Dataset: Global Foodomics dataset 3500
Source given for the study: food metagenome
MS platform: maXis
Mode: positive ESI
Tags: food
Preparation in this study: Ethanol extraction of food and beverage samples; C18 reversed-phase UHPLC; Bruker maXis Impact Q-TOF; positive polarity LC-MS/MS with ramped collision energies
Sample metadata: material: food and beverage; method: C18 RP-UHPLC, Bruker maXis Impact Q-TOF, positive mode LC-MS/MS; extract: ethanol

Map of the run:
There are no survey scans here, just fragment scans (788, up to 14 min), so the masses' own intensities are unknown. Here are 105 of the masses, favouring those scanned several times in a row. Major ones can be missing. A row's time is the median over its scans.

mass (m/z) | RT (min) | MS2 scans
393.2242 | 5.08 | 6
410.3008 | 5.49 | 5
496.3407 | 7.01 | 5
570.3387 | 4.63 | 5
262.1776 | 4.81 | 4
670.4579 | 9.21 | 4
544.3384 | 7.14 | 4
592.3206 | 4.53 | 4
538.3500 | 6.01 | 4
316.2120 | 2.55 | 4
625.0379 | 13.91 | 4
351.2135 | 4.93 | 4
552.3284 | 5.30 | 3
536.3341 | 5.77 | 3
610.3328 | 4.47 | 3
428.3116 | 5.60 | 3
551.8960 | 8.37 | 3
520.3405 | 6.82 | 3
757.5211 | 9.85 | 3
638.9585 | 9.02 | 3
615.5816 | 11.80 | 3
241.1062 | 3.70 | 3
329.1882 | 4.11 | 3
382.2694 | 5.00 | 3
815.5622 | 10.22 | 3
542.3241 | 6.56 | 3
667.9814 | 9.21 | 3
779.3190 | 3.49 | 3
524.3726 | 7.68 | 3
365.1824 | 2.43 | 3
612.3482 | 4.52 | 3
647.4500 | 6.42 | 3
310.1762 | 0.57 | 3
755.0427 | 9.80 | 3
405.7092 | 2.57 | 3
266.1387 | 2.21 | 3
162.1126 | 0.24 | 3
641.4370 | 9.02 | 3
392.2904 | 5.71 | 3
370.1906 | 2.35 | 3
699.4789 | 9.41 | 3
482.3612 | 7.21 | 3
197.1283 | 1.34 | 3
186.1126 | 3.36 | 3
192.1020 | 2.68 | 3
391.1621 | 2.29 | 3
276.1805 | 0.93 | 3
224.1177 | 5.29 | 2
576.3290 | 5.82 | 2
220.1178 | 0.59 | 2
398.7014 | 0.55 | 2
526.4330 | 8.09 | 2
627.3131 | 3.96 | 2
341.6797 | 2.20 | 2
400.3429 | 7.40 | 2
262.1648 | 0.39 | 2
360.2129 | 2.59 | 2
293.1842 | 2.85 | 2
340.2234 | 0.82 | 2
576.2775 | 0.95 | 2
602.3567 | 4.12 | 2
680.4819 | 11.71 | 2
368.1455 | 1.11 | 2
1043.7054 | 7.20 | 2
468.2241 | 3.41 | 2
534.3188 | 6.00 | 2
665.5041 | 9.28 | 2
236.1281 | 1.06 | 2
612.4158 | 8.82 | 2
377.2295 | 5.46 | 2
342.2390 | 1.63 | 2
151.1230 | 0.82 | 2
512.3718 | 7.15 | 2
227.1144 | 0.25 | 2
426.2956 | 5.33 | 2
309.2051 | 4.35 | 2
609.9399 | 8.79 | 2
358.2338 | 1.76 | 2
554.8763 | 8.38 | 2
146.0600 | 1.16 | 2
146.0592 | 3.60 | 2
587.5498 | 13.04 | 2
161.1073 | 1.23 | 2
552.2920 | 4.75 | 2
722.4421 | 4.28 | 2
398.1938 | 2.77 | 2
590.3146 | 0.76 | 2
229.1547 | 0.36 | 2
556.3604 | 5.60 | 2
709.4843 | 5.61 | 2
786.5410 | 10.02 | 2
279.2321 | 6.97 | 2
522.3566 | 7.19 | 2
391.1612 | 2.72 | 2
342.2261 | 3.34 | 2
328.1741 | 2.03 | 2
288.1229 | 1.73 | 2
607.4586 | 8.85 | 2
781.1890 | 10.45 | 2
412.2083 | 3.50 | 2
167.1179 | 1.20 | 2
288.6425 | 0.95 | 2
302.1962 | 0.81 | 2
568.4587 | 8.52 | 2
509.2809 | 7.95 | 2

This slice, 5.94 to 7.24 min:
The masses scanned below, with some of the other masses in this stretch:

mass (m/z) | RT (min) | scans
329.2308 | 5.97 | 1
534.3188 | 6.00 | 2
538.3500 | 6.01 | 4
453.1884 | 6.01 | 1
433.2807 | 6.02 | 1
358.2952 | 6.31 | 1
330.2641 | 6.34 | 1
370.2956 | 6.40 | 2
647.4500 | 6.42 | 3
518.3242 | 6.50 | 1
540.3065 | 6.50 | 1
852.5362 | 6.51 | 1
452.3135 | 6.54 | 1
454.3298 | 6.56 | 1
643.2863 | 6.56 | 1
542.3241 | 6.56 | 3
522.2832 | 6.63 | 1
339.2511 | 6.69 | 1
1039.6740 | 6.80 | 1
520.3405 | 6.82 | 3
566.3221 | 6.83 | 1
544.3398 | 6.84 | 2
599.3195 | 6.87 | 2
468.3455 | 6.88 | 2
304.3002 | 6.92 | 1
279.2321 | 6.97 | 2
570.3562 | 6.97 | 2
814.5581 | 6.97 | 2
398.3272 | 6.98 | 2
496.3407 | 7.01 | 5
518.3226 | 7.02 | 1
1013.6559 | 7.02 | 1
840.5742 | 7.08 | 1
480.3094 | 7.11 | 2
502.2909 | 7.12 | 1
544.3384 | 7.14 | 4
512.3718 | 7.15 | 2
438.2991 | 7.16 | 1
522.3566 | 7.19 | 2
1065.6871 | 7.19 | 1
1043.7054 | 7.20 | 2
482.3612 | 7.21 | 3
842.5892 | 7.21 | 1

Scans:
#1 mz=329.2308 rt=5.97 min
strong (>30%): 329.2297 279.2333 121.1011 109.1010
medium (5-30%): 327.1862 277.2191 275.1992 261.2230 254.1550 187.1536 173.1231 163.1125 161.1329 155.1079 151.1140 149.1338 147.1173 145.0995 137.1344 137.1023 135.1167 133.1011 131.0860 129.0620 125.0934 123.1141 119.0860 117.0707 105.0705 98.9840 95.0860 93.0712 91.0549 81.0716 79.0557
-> Losses from the precursor: 3 H2O to 275.1992. Small ions: 161.1329 C12H17+, 149.1338 C11H17+, 147.1173 C11H15+, 135.1167 C10H15+, 133.1011 C10H13+, 131.0860 C10H11+, 121.1011 C9H13+, 119.0860 C9H11+, 117.0707 C9H9+, 109.1010 C8H13+, 105.0705 C8H9+, 95.0860 C7H11+, 91.0549 C7H7+. Tentative formulas, best first: C18H33O5+ 0.10. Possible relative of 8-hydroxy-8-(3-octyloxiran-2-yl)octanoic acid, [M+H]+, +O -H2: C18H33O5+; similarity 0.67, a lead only.

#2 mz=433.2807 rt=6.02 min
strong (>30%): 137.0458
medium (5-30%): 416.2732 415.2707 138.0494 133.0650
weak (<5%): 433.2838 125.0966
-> Best ion formula, uncertain: C23H37N4O4+.
Peak assignments:
  133.0650: C9H9O+
  137.0458: C5H5N4O+
  415.2707: C23H35N4O3+ loss of H2O
  433.2838: C23H37N4O4+ precursor

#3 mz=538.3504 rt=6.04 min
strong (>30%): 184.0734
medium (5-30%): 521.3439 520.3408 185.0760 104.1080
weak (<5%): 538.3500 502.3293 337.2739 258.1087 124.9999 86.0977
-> Likely formula C26H52NO8P ([M+H]+, ion C26H53NO8P+). Class: Glycerophospholipids.
Peak assignments:
  104.1080: C5H14NO+
  184.0734: C5H15NO4P+
  520.3408: C26H51NO7P+ loss of H2O
  538.3500: C26H53NO8P+ precursor

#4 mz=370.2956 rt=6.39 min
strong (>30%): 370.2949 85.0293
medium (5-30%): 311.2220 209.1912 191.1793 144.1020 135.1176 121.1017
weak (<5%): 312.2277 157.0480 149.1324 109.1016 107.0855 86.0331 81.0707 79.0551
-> Lipid: CAR 14:1 (C21H39NO4, [M+H]+).
Peak assignments:
  85.0293: C4H5O2+
  109.1016: C8H13+
  121.1017: C9H13+
  135.1176: C10H15+
  144.1020: C7H14NO2+
  191.1793: C14H23+
  209.1912: C14H25O+
  311.2220: C18H31O4+ loss of C3H9N
  370.2949: C21H40NO4+ precursor

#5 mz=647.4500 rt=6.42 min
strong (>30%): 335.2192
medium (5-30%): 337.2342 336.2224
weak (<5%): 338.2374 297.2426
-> Ion formula C36H64NaO8+; adduct and structure open.
Peak assignments:
  335.2192: C18H32NaO4+
  337.2342: C18H34NaO4+

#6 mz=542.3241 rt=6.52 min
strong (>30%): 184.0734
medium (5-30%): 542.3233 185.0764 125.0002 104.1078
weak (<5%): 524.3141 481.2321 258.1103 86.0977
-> Level 3: LPC 20:5 | C28H48NO7P | [M+H]+.
Peak assignments:
  104.1078: C5H14NO+
  125.0002: C2H6O4P+
  184.0734: C5H15NO4P+
  542.3233: C28H49NO7P+ precursor

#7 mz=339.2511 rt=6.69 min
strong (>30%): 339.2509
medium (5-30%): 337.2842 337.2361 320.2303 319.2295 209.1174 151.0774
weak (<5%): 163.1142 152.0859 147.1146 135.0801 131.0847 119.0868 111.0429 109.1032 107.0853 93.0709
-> Best ion formula, uncertain: C18H36NaO4+.

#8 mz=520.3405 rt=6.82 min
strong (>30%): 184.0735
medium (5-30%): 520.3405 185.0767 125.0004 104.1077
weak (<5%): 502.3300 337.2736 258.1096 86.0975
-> [M+H]+ of LPC 18:2, C26H50NO7P (rule-based lipid annotation).
Peak assignments:
  86.0975: C5H12N+
  104.1077: C5H14NO+
  125.0004: C2H6O4P+
  184.0735: C5H15NO4P+
  520.3405: C26H51NO7P+ precursor

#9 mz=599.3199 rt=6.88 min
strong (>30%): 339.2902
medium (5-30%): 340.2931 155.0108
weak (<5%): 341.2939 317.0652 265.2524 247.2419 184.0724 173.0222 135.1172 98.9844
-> Likely formula C27H51O12P ([M+H]+, ion C27H52O12P+).
Peak assignments:
  155.0108: C3H8O5P+
  265.2524: C18H33O+
  339.2902: C21H39O3+

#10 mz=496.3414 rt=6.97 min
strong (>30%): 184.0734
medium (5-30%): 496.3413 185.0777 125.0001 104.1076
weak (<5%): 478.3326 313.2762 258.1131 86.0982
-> Lipid: LPC 16:0 (C24H50NO7P, [M+H]+).
Peak assignments:
  104.1076: C5H14NO+
  125.0001: C2H6O4P+
  184.0734: C5H15NO4P+
  496.3413: C24H51NO7P+ precursor

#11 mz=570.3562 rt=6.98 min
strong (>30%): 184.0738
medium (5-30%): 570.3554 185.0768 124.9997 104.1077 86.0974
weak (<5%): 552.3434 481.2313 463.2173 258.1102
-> Level 3: LPC 22:5 | C30H52NO7P | [M+H]+.
Peak assignments:
  86.0974: C5H12N+
  104.1077: C5H14NO+
  124.9997: C2H6O4P+
  184.0738: C5H15NO4P+
  552.3434: C30H51NO6P+ loss of H2O
  570.3554: C30H53NO7P+ precursor

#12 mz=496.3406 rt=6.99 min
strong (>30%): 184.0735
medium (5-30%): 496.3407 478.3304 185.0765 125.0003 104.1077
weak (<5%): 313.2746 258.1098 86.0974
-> Lipid: LPC 16:0 (C24H50NO7P, [M+H]+).
Peak assignments:
  104.1077: C5H14NO+
  125.0003: C2H6O4P+
  184.0735: C5H15NO4P+
  313.2746: C19H37O3+
  478.3304: C24H49NO6P+ loss of H2O
  496.3407: C24H51NO7P+ precursor

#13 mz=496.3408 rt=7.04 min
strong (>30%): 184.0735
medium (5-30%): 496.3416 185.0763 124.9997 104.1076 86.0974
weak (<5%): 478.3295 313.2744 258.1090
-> Lipid: LPC 16:0 (C24H50NO7P, [M+H]+).
Peak assignments:
  86.0974: C5H12N+
  104.1076: C5H14NO+
  124.9997: C2H6O4P+
  184.0735: C5H15NO4P+
  313.2744: C19H37O3+
  496.3416: C24H51NO7P+ precursor

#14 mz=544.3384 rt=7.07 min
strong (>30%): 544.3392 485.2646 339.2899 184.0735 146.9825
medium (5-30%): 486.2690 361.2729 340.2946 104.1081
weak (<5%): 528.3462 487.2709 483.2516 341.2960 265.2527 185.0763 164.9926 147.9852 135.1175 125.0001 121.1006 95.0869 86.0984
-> Ion formula C26H52NNaO7P+; adduct and structure open. Class: Glycerophospholipids.
Peak assignments:
  104.1081: C5H14NO+
  146.9825: C2H5NaO4P+
  164.9926: C2H7NaO5P+
  485.2646: C23H43NaO7P+ loss of C3H9N
  544.3392: C26H52NNaO7P+ precursor

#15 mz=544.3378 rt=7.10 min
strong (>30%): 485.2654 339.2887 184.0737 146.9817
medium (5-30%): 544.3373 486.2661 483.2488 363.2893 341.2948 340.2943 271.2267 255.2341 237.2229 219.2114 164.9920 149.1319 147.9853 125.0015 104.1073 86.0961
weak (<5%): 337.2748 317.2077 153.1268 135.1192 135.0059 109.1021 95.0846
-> Ion formula C26H52NNaO7P+; adduct and structure open. Class: Glycerophospholipids.
Peak assignments:
  86.0961: C5H12N+
  104.1073: C5H14NO+
  109.1021: C8H13+
  146.9817: C2H5NaO4P+
  164.9920: C2H7NaO5P+
  219.2114: C16H27+
  237.2229: C16H29O+
  255.2341: C16H31O2+
  271.2267: C16H31O3+
  485.2654: C23H43NaO7P+ loss of C3H9N
  544.3373: C26H52NNaO7P+ precursor

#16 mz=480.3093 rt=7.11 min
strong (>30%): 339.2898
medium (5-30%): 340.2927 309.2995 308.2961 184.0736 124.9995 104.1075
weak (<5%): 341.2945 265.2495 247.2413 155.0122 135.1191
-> Ion formula C23H47NO7P+; adduct and structure open. Class: Glycerophospholipids.
Peak assignments:
  104.1075: C5H14NO+
  124.9995: C2H6O4P+
  184.0736: C5H15NO4P+
  308.2961: C20H38NO+
  339.2898: C21H39O3+

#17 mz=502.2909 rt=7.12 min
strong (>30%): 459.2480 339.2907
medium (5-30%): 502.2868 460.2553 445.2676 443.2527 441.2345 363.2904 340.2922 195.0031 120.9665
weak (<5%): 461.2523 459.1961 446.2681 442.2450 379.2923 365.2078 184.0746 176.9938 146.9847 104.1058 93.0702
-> [M+Na]+ of C23H46NO7P. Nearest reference: LPE 18:1; the fit is partial. Compound class: lysophosphatidylethanolamine.
Peak assignments:
  93.0702: C7H9+
  176.9938: C3H7NaO5P+
  195.0031: C3H9NaO6P+
  339.2907: C21H39O3+
  459.2480: C21H41NaO7P+ loss of C2H5N
  502.2868: C23H46NNaO7P+ precursor

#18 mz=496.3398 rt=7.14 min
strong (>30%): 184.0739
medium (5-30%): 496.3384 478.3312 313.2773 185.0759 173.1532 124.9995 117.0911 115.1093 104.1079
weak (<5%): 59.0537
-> Lipid: LPC 16:0 (C24H50NO7P, [M+H]+).
Peak assignments:
  104.1079: C5H14NO+
  117.0911: C6H13O2+
  124.9995: C2H6O4P+
  173.1532: C10H21O2+
  184.0739: C5H15NO4P+
  478.3312: C24H49NO6P+ loss of H2O
  496.3384: C24H51NO7P+ precursor

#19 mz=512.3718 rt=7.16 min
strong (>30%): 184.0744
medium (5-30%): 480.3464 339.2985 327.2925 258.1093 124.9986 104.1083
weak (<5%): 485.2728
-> Likely formula C25H54NO7P ([M+H]+, ion C25H55NO7P+). Class: Glycerophospholipids.
Peak assignments:
  184.0744: C5H15NO4P+
  258.1093: C8H21NO6P+
  480.3464: C24H51NO6P+ loss of CH4O
Structure candidates for C25H54NO7P [M+H]+, most likely first:
  0.19 1-O-(2-methoxyhexadecyl)-glycerol-3-phosphocholine, CCCCCCCCCCCCCCC(COCC(O)COP(=O)([O-])OCC[N+](C)(C)C)OC
  0.11 CCCCCCCCCCCCCCCC(OC)OCC(O)COP(=O)([O-])OCC[N+](C)(C)C (in silico)
  0.03 CCCCCCCCCCCCCCCCC(O)OCC(O)COP(=O)([O-])OCC[N+](C)(C)C (in silico)
  0.67 none of these

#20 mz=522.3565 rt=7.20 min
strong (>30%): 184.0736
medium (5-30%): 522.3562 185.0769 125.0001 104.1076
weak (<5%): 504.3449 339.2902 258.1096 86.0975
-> Level 3: LPC 18:1 | C26H52NO7P | [M+H]+.
Peak assignments:
  86.0975: C5H12N+
  104.1076: C5H14NO+
  125.0001: C2H6O4P+
  184.0736: C5H15NO4P+
  339.2902: C21H39O3+
  522.3562: C26H53NO7P+ precursor

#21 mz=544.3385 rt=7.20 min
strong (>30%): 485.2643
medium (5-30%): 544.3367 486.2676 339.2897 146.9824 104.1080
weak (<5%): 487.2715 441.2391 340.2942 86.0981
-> Appears at about the same time as scan 20, and the two masses fit one molecule, C26H52NO7P, as [M+H]+ there and [M+Na]+ here. That would make the ion C26H52NNaO7P+.
Peak assignments:
  104.1080: C5H14NO+
  146.9824: C2H5NaO4P+
  485.2643: C23H43NaO7P+ loss of C3H9N
  544.3367: C26H52NNaO7P+ precursor

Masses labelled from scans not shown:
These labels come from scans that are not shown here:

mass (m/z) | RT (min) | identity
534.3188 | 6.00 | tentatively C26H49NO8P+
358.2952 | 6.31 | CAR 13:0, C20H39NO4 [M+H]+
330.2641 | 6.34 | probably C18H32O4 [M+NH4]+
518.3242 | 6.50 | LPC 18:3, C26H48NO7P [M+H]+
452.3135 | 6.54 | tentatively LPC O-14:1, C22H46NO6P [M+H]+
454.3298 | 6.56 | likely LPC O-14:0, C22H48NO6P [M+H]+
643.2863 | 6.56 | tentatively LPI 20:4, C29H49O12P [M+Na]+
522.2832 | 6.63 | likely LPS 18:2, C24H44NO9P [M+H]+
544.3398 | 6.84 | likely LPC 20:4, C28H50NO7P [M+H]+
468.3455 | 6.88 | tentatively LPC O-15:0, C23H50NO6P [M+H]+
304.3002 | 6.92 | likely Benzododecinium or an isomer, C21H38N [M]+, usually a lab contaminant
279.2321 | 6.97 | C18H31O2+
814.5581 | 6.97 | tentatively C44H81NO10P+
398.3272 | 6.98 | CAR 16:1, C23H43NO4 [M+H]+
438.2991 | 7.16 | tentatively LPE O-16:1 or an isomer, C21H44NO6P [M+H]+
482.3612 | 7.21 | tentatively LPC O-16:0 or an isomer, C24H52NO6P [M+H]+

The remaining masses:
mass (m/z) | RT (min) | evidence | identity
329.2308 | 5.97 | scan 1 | unknown
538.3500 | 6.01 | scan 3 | probably C26H52NO8P [M+H]+
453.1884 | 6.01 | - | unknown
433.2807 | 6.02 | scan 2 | tentatively C23H37N4O4+
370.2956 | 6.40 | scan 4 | CAR 14:1, C21H39NO4 [M+H]+
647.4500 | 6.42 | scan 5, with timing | probably [2M+Na]+ of the molecule that gives 330.2641 (C18H32O4)
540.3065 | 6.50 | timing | probably [M+Na]+ of the molecule that gives 518.3242 (LPC 18:3)
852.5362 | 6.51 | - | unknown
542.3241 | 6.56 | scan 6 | LPC 20:5, C28H48NO7P [M+H]+
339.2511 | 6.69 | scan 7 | tentatively C18H36NaO4+
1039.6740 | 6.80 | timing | probably [2M+H]+ of the molecule that gives 520.3405 (LPC 18:2)
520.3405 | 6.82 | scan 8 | LPC 18:2, C26H50NO7P [M+H]+
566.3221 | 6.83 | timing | probably [M+Na]+ of the molecule that gives 544.3398 (likely LPC 20:4)
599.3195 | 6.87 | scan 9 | probably C27H51O12P [M+H]+
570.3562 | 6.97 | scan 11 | LPC 22:5, C30H52NO7P [M+H]+
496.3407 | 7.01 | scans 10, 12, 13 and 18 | LPC 16:0, C24H50NO7P [M+H]+
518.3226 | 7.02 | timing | probably [M+Na]+ of the molecule that gives 496.3407 (LPC 16:0)
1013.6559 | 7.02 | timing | probably [2M+Na]+ of the molecule that gives 496.3407 (LPC 16:0)
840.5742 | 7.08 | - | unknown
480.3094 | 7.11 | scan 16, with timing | probably [M+H]+ of the molecule that gives 502.2909 (tentatively LPE 18:1 or an isomer)
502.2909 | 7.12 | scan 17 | tentatively LPE 18:1 or an isomer, C23H46NO7P [M+Na]+
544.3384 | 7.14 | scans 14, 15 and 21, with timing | probably [M+Na]+ of the molecule that gives 522.3566 (LPC 18:1)
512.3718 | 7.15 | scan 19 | probably C25H54NO7P [M+H]+
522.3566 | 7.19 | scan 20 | LPC 18:1, C26H52NO7P [M+H]+
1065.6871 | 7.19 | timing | probably [2M+Na]+ of the molecule that gives 522.3566 (LPC 18:1)
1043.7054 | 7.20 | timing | probably [2M+H]+ of the molecule that gives 522.3566 (LPC 18:1)
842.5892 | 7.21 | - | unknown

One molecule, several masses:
- At 6.34 min, 2 masses probably come from one molecule, C18H32O4: 330.2641 [M+NH4]+ and 647.4500 [2M+Na]+.
- At 6.50 min, 2 masses probably come from one molecule, LPC 18:3 (C26H48NO7P): 518.3242 [M+H]+ and 540.3065 [M+Na]+.
- At 6.82 min, 2 masses probably come from one molecule, LPC 18:2 (C26H50NO7P): 520.3405 [M+H]+ and 1039.6740 [2M+H]+.
- At 6.84 min, 2 masses probably come from one molecule, likely LPC 20:4 (C28H50NO7P): 544.3398 [M+H]+ and 566.3221 [M+Na]+.
- At 7.01 min, 3 masses probably come from one molecule, LPC 16:0 (C24H50NO7P): 496.3407 [M+H]+, 518.3226 [M+Na]+ and 1013.6559 [2M+Na]+.
- At 7.12 min, 2 masses probably come from one molecule, tentatively LPE 18:1 or an isomer (C23H46NO7P): 502.2909 [M+Na]+ and 480.3094 [M+H]+.
- At 7.19 min, 4 masses probably come from one molecule, LPC 18:1 (C26H52NO7P): 522.3566 [M+H]+, 544.3384 [M+Na]+, 1043.7054 [2M+H]+ and 1065.6871 [2M+Na]+.